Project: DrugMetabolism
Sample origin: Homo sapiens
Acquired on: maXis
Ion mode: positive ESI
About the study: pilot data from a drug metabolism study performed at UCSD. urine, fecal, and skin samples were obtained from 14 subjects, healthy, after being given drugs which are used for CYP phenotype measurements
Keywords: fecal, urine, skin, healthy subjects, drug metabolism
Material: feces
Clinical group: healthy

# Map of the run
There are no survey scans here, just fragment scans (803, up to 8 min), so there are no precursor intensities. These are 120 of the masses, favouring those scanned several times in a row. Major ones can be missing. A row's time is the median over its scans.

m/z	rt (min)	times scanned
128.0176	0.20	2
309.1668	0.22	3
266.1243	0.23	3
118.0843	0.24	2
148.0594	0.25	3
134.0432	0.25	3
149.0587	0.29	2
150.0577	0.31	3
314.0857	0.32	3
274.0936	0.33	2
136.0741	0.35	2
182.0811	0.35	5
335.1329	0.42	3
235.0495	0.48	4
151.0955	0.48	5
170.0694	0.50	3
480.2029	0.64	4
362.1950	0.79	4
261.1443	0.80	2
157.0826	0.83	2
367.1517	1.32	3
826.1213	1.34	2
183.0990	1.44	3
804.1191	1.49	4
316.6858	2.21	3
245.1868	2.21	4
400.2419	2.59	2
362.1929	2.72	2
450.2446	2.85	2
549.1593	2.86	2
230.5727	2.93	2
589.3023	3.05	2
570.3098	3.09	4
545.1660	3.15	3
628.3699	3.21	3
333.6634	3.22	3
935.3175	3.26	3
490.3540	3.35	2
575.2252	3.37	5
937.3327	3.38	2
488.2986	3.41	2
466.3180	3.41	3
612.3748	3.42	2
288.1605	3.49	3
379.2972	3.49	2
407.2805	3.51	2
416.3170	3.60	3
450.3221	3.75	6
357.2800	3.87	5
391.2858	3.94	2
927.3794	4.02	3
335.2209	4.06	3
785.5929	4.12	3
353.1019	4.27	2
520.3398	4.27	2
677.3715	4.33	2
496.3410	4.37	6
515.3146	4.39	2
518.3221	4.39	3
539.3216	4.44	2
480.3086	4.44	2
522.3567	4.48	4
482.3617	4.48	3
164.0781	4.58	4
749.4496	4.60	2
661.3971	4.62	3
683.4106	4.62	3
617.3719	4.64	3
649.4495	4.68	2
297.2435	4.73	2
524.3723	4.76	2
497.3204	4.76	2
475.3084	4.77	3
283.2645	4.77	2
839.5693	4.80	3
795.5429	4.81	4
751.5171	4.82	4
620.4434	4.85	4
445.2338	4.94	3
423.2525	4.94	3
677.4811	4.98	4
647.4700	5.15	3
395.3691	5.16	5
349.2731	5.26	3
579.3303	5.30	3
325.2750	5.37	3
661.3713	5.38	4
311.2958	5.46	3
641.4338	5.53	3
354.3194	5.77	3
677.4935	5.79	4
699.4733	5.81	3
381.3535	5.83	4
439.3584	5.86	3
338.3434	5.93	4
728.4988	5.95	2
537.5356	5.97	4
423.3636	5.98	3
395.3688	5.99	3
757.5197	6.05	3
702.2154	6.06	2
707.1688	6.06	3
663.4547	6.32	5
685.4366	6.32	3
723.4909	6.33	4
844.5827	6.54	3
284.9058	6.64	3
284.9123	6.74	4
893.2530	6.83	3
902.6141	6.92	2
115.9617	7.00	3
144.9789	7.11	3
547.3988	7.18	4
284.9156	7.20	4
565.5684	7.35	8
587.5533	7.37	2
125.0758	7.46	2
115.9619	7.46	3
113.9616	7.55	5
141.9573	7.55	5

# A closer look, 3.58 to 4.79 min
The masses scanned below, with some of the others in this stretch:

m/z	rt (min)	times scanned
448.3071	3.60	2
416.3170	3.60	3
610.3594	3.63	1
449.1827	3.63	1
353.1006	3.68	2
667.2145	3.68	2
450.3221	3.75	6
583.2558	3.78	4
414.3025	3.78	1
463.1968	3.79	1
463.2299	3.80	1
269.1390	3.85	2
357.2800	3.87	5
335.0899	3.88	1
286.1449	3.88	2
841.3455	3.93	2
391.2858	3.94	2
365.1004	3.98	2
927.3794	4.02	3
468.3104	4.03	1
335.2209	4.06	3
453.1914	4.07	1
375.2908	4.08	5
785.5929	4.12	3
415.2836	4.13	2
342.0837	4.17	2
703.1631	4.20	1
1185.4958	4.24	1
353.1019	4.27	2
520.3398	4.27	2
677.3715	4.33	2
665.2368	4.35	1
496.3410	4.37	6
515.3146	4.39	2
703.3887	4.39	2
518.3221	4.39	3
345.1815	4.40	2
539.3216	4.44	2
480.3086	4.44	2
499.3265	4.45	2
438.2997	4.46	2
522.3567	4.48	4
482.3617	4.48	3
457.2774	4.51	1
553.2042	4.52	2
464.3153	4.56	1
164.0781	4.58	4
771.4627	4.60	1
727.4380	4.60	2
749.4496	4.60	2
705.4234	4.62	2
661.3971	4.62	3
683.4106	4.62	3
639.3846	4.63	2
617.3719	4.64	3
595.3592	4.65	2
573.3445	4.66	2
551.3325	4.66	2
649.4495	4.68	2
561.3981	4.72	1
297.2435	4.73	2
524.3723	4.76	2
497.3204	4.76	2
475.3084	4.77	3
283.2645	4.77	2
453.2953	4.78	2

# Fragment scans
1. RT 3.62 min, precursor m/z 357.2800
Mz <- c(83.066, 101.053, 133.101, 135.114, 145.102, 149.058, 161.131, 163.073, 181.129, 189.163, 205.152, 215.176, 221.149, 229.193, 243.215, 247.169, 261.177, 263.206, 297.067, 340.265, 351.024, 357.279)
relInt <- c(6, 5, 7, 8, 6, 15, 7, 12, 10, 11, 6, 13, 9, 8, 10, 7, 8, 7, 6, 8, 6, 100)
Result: Composition C24H37O2+; not identified further. This scan alone may not settle the call.

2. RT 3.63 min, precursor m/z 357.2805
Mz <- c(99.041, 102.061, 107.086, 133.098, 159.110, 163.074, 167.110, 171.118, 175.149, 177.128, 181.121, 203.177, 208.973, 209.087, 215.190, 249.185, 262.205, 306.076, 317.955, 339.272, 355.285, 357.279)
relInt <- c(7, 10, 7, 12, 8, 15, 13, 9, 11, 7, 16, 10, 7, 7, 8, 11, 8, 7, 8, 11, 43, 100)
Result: Composition C24H37O2+; not identified further. This scan alone may not settle the call.

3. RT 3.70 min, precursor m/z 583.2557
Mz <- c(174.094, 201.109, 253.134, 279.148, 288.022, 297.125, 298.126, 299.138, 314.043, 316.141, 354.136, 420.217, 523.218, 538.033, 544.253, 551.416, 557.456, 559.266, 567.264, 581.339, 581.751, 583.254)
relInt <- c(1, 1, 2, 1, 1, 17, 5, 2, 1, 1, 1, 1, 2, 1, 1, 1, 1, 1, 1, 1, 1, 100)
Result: Tentative composition C33H35N4O6+. (p = 0.54).
Peaks: 253.134 C16H17N2O+ | 279.148 C18H19N2O+ | 299.138 C17H19N2O3+ | 316.141 C20H18N3O+ | 420.217 C26H30NO4+ loss of C7H5N3O2 | 523.218 C32H31N2O5+ loss of CH4N2O | 583.254 precursor

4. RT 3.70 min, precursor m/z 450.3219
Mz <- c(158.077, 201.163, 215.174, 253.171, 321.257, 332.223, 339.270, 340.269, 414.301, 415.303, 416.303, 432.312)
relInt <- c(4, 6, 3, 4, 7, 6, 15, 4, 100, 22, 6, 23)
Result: Formula C26H43NO5, ion [M+H]+. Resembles Glycoursodeoxycholic acid (CC(CCC(=O)NCC(=O)O)C1CCC2C3C(O)CC4CC(O)CCC4(C)C3CCC12C) but not peak for peak; possibly an isomer. The isomer Glycohyodeoxycholic acid (CC(CCC(=O)NCC(=O)O)C1CCC2C3CC(O)C4CC(O)CCC4(C)C3CCC12C) fits about as well.
Peaks: 201.163 C15H21+ | 321.257 C24H33+ | 339.270 C24H35O+ | 414.301 C26H40NO3+ loss of 2 H2O | 432.312 C26H42NO4+ loss of H2O

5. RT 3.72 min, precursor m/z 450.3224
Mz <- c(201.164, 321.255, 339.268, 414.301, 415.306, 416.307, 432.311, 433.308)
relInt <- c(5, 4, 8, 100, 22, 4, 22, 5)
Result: [M+H]+ of Glycoursodeoxycholic acid (C26H43NO5); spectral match. CC(CCC(=O)NCC(=O)O)C1CCC2C3C(O)CC4CC(O)CCC4(C)C3CCC12C Could also be Glycohyodeoxycholic acid (CC(CCC(=O)NCC(=O)O)C1CCC2C3CC(O)C4CC(O)CCC4(C)C3CCC12C).
Peaks: 201.164 C15H21+ | 321.255 C24H33+ | 339.268 C24H35O+ | 414.301 C26H40NO3+ loss of 2 H2O | 432.311 C26H42NO4+ loss of H2O

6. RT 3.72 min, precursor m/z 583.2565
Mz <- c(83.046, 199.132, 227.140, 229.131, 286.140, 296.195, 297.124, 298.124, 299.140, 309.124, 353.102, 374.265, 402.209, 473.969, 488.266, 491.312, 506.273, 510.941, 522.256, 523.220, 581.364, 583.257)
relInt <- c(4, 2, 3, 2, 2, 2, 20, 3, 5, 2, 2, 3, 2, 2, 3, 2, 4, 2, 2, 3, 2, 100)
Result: Tentative composition C33H35N4O6+. (p = 0.52).
Peaks: 199.132 C11H19O3+ | 296.195 C15H26N3O3+ | 523.220 C32H31N2O5+ loss of CH4N2O | 583.257 precursor

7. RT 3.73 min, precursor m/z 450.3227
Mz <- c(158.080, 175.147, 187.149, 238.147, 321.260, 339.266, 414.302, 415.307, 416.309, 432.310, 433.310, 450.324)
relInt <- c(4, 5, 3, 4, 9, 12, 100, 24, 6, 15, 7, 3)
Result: C26H43NO5, [M+H]+: Glycoursodeoxycholic acid or an isomer (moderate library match). CC(CCC(=O)NCC(=O)O)C1CCC2C3C(O)CC4CC(O)CCC4(C)C3CCC12C Ambiguous: Glycohyodeoxycholic acid (CC(CCC(=O)NCC(=O)O)C1CCC2C3CC(O)C4CC(O)CCC4(C)C3CCC12C) fits too.
Peaks: 158.080 C7H12NO3+ | 339.266 C24H35O+ | 414.302 C26H40NO3+ loss of 2 H2O | 432.310 C26H42NO4+ loss of H2O | 450.324 precursor

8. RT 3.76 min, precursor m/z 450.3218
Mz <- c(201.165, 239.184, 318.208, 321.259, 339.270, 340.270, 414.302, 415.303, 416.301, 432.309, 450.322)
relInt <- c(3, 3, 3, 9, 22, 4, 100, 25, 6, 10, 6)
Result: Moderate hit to Glycoursodeoxycholic acid, CC(CCC(=O)NCC(=O)O)C1CCC2C3C(O)CC4CC(O)CCC4(C)C3CCC12C; C26H43NO5 as [M+H]+. The formula is firmer than the structure. Could also be glycodeoxycholic acid (CC(CCC(=O)NCC(=O)O)C1CCC2C3CCC4CC(O)CCC4(C)C3CC(O)C12C).
Peaks: 201.165 C15H21+ | 318.208 C19H28NO3+ loss of C7H16O2 | 339.270 C24H35O+ | 414.302 C26H40NO3+ loss of 2 H2O | 432.309 C26H42NO4+ loss of H2O | 450.322 precursor

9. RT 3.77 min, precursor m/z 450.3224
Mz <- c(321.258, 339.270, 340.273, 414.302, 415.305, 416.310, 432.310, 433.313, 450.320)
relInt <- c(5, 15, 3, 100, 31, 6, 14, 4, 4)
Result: [M+H]+ of C26H43NO5: Glycoursodeoxycholic acid, CC(CCC(=O)NCC(=O)O)C1CCC2C3C(O)CC4CC(O)CCC4(C)C3CCC12C, or an isomer much like it. (p = 1.00). Class: Steroids and steroid derivatives.
Peaks: 321.258 C24H33+ | 339.270 C24H35O+ | 414.302 C26H40NO3+ loss of 2 H2O | 432.310 C26H42NO4+ loss of H2O | 450.320 precursor

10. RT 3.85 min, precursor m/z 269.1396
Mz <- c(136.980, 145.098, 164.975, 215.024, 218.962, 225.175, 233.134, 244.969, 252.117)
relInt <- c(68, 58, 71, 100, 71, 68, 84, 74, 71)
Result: Composition C14H21O5+; not identified further. This scan alone may not settle the call.

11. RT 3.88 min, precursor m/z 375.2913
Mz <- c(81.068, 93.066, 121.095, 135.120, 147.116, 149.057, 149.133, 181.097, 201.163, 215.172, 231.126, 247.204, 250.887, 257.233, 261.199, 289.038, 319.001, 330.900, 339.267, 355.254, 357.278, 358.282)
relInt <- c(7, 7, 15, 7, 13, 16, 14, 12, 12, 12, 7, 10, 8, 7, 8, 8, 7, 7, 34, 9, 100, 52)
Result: Tentative composition C24H39O3+. (p = 0.89).
Peaks: 147.116 C11H15+ | 149.133 C11H17+ | 201.163 C15H21+ loss of C9H18O3 | 247.204 C17H27O+ loss of C7H12O2 | 339.267 C24H35O+ loss of 2 H2O | 357.278 C24H37O2+ loss of H2O

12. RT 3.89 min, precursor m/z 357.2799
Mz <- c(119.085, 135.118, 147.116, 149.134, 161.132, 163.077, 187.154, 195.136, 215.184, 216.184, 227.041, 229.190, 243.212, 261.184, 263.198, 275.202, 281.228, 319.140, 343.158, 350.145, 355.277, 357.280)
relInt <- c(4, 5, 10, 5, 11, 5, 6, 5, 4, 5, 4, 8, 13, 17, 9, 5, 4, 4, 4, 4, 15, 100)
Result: Tentative composition C24H37O2+.

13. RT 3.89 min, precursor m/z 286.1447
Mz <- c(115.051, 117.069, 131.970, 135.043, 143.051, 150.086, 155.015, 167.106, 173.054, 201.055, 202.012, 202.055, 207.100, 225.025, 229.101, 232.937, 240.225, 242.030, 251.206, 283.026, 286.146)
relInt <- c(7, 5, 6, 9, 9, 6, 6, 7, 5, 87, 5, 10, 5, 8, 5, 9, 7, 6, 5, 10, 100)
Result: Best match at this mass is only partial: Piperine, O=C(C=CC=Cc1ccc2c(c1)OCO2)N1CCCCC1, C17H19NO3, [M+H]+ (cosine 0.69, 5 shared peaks).

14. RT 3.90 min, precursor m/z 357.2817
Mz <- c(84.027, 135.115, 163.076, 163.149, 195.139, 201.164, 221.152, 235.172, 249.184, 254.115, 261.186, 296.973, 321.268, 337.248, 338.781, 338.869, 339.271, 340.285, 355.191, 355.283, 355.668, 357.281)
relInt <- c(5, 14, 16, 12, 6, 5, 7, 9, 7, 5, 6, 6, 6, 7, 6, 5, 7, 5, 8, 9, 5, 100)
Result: Composition C24H37O2+; not identified further. This scan alone may not settle the call.

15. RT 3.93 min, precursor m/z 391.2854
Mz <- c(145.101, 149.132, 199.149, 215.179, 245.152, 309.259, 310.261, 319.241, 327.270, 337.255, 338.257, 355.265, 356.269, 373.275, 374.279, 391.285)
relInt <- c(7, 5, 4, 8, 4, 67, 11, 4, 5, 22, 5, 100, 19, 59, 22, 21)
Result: Neutral formula C24H38O4 ([M+H]+); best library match 12-Ketolithocholic acid, SMILES CC(CCC(=O)O)C1CCC2C3CCC4CC(O)CCC4(C)C3CC(=O)C12C.
Peaks: 145.101 C11H13+ | 149.132 C11H17+ | 199.149 C15H19+ loss of C9H20O4 | 215.179 C16H23+ loss of C8H16O4 | 245.152 C16H21O2+ loss of C8H18O2 | 309.259 C23H33+ | 319.241 C24H31+ | 327.270 C23H35O+ loss of CH2O2 + H2O | 373.275 C24H37O3+ loss of H2O | 391.285 precursor

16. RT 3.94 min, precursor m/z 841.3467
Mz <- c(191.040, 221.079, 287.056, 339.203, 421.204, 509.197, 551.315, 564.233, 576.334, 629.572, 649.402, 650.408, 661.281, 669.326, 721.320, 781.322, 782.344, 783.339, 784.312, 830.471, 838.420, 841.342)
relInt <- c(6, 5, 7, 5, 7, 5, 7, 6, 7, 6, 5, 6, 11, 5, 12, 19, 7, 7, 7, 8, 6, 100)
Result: Losses from the precursor: C2H4O2 to 781.322, C6H12O6 to 661.281.

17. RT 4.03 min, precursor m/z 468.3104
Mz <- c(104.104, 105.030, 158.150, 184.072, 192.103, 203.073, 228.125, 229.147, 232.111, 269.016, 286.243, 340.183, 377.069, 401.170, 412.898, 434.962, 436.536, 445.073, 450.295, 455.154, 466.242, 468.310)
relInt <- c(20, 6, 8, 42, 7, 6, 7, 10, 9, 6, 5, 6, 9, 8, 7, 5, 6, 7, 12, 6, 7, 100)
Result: Tentative composition C22H47NO7P+.

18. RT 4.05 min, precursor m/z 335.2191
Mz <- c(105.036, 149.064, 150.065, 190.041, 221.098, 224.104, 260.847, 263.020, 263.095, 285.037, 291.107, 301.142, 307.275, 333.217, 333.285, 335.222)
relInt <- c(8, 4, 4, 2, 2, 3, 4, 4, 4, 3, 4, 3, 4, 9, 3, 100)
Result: Tentative composition C18H32NaO4+. This scan alone may not settle the call.

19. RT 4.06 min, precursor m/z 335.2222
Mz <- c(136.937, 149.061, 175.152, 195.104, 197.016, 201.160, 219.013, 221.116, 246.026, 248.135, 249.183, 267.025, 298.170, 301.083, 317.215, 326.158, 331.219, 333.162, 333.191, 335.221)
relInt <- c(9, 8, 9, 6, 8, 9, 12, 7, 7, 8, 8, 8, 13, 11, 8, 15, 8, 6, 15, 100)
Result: Tentative composition C18H32NaO4+. This scan alone may not settle the call.

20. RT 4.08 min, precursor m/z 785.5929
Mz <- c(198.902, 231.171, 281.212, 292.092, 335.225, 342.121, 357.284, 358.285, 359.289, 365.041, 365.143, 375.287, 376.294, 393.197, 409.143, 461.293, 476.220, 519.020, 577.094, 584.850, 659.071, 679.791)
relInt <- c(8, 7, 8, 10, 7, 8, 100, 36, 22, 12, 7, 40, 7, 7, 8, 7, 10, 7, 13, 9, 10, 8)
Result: Composition C48H81O8+; not identified further.

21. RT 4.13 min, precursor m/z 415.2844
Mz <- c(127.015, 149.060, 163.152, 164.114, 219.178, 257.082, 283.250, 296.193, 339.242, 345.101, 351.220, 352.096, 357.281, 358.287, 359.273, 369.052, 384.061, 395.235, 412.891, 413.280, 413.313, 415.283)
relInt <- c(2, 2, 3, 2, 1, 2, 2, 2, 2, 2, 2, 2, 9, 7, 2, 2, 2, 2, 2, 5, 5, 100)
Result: Tentative composition C24H40NaO4+. This scan alone may not settle the call.

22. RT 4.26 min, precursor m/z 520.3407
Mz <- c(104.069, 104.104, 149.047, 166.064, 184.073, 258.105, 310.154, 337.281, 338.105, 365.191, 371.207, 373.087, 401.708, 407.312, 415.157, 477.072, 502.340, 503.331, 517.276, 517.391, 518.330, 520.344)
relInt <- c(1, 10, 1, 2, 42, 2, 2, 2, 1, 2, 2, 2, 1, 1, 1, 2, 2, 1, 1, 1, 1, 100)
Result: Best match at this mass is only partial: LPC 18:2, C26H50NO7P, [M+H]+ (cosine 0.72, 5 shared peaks).

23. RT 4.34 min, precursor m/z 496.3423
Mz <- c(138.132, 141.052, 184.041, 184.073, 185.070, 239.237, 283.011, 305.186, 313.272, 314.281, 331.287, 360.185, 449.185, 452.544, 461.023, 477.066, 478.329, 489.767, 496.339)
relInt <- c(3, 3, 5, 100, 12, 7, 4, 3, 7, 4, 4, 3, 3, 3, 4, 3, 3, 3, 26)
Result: Tentative composition C24H51NO7P+. (p = 0.80). Class: Glycerophospholipids.
Peaks: 184.073 C5H15NO4P+ | 239.237 C16H31O+ | 313.272 C19H37O3+ loss of C5H14NO4P | 314.281 C22H36N+ | 496.339 precursor

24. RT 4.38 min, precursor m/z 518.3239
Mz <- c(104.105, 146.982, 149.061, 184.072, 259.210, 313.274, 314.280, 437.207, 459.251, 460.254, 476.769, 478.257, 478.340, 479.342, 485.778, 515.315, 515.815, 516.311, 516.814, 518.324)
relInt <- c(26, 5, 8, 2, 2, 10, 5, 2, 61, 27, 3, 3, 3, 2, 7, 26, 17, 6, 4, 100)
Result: Tentatively the lipid LPC 16:0 (C24H50NO7P, [M+Na]+). (p = 0.65).
Peaks: 104.105 C5H14NO+ | 149.061 C9H9O2+ | 313.274 C19H37O3+ | 459.251 C21H41NaO7P+ loss of C3H9N | 518.324 precursor

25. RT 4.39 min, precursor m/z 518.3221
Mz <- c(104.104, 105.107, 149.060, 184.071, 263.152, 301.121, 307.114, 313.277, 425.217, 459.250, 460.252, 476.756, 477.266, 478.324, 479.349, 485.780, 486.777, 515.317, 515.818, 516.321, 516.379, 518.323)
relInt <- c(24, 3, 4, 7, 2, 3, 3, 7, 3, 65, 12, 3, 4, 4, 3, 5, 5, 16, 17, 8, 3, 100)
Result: Probably LPC 16:0, C24H50NO7P, as [M+Na]+. This scan alone may not settle the call. (p = 0.71).
Peaks: 149.060 C9H9O2+ | 459.250 C21H41NaO7P+ loss of C3H9N | 518.323 precursor

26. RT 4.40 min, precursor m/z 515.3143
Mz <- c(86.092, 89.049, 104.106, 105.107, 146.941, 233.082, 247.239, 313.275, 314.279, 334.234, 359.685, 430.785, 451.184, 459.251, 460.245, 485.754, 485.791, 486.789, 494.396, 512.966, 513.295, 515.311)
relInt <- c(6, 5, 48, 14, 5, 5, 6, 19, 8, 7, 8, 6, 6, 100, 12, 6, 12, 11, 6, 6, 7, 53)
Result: Losses from the precursor: C4H8 to 459.251. Fragments with one fitting formula: 104.106 C5H14NO+.

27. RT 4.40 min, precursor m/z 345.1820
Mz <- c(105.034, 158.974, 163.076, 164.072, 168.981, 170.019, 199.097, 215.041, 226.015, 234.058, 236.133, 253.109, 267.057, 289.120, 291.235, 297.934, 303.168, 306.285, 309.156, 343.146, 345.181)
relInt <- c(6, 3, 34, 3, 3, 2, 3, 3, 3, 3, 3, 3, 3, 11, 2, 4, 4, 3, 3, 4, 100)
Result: Ion C19H25N2O4+, likely [M+H]+ of C19H24N2O4; structure open. This scan alone may not settle the call. (p = 0.73).
Peaks: 105.034 C7H5O+ | 163.076 C10H11O2+ loss of C9H14N2O2 | 199.097 C10H15O4+ loss of C9H10N2 | 303.168 C17H23N2O3+ loss of C2H2O | 309.156 C19H21N2O2+ loss of 2 H2O | 345.181 precursor

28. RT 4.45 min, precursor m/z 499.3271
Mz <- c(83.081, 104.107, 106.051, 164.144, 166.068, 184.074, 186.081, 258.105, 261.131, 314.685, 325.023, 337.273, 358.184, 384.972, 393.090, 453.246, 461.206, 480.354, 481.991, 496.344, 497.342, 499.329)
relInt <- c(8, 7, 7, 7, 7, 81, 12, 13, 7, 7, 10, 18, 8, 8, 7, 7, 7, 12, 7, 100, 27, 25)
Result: Losses from the precursor: C6H10O5 to 337.273. Fragments with one fitting formula: 164.144 C11H18N+, 104.107 C5H14NO+.

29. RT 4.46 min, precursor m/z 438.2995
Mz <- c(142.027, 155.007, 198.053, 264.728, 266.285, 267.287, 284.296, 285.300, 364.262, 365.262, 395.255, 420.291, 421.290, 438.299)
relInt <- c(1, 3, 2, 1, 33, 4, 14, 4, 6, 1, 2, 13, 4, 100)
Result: Ion C21H45NO6P+, likely [M+H]+ of C21H44NO6P; structure open. (p = 0.93).
Peaks: 266.285 C18H36N+ loss of C3H9O6P | 284.296 C18H38NO+ loss of C3H7O5P | 364.262 C18H39NO4P+ loss of C3H6O2 | 395.255 C19H40O6P+ loss of C2H5N | 438.299 precursor

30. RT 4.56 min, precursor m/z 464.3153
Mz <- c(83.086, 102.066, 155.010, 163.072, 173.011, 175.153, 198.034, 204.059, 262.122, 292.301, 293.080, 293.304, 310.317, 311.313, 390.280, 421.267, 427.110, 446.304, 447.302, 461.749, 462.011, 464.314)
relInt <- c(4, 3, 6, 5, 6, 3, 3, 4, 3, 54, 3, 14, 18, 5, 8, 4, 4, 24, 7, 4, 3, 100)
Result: Probably LPE O-18:2, C23H46NO6P, as [M+H]+. (p = 0.76).
Peaks: 83.086 C6H11+ | 155.010 C3H8O5P+ | 292.301 C20H38N+ loss of C3H9O6P | 421.267 C21H42O6P+ loss of C2H5N | 446.304 C23H45NO5P+ loss of H2O | 464.314 precursor

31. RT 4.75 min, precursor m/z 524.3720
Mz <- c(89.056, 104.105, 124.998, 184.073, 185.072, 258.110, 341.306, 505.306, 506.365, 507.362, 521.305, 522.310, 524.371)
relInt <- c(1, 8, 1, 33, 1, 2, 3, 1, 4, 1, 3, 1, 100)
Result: [M+H]+ of LPC 18:0, C26H54NO7P; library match, given at the level the spectrum supports. Branching and the place of the chain on the backbone are not determined.
Peaks: 104.105 C5H14NO+ | 341.306 C21H41O3+ loss of C5H14NO4P | 524.371 precursor

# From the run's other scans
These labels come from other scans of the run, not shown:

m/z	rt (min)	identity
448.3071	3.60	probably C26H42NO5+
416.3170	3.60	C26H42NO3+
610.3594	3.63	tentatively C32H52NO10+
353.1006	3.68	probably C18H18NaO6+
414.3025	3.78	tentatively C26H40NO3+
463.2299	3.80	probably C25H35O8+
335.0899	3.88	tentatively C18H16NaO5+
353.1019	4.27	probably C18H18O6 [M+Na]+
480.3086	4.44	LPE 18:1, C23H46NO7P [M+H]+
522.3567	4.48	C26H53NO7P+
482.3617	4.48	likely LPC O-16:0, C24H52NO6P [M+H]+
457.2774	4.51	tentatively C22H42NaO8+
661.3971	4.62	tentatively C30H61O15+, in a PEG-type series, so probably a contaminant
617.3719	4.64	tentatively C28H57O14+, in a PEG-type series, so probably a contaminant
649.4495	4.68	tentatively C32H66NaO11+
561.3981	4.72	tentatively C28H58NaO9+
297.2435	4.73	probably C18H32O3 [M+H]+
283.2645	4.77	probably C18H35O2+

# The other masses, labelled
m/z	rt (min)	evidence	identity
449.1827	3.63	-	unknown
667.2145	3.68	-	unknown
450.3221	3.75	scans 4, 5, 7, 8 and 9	putatively Glycoursodeoxycholic acid or an isomer, C26H43NO5 [M+H]+
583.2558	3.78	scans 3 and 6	tentatively C33H35N4O6+
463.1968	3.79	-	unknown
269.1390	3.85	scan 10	probably C14H21O5+
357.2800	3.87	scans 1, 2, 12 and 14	probably C24H37O2+
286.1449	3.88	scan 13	unknown
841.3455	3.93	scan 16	unknown
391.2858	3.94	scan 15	putatively 12-Ketolithocholic acid, C24H38O4 [M+H]+
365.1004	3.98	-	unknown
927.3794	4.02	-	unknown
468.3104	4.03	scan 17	tentatively C22H47NO7P+
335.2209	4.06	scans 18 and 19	tentatively C18H32NaO4+
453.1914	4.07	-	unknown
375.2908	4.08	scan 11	tentatively C24H39O3+
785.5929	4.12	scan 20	probably C48H81O8+
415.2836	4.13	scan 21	tentatively C24H40NaO4+
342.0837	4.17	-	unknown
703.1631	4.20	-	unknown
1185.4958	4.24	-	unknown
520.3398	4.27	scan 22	unknown
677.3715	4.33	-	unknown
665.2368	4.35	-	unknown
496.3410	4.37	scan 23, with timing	probably [M+H]+ of the molecule that gives 518.3221 (likely LPC 16:0)
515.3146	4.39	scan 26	unknown
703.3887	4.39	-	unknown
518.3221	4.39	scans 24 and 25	likely LPC 16:0, C24H50NO7P [M+Na]+
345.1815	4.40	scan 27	probably C19H24N2O4 [M+H]+
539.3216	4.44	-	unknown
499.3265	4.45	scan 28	unknown
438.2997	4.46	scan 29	probably C21H44NO6P [M+H]+
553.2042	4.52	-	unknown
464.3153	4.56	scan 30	likely LPE O-18:2, C23H46NO6P [M+H]+
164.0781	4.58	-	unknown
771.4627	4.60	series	likely a PEG-type polymer or detergent, one of a series with steps of C2H4O
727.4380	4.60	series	likely a PEG-type polymer or detergent, one of a series with steps of C2H4O
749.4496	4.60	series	likely a PEG-type polymer or detergent, one of a series with steps of C2H4O
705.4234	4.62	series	likely a PEG-type polymer or detergent, one of a series with steps of C2H4O
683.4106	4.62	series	likely a PEG-type polymer or detergent, one of a series with steps of C2H4O
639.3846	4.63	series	likely a PEG-type polymer or detergent, one of a series with steps of C2H4O
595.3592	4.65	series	likely a PEG-type polymer or detergent, one of a series with steps of C2H4O
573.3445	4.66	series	likely a PEG-type polymer or detergent, one of a series with steps of C2H4O
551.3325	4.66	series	likely a PEG-type polymer or detergent, one of a series with steps of C2H4O
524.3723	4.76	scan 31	putatively LPC 18:0, C26H54NO7P [M+H]+
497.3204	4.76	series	likely a PEG-type polymer or detergent, one of a series with steps of C2H4O
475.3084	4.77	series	likely a PEG-type polymer or detergent, one of a series with steps of C2H4O
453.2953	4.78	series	likely a PEG-type polymer or detergent, one of a series with steps of C2H4O

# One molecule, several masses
- At 4.39 min, 2 masses probably come from one molecule, likely LPC 16:0 (C24H50NO7P): 518.3221 [M+Na]+ and 496.3410 [M+H]+.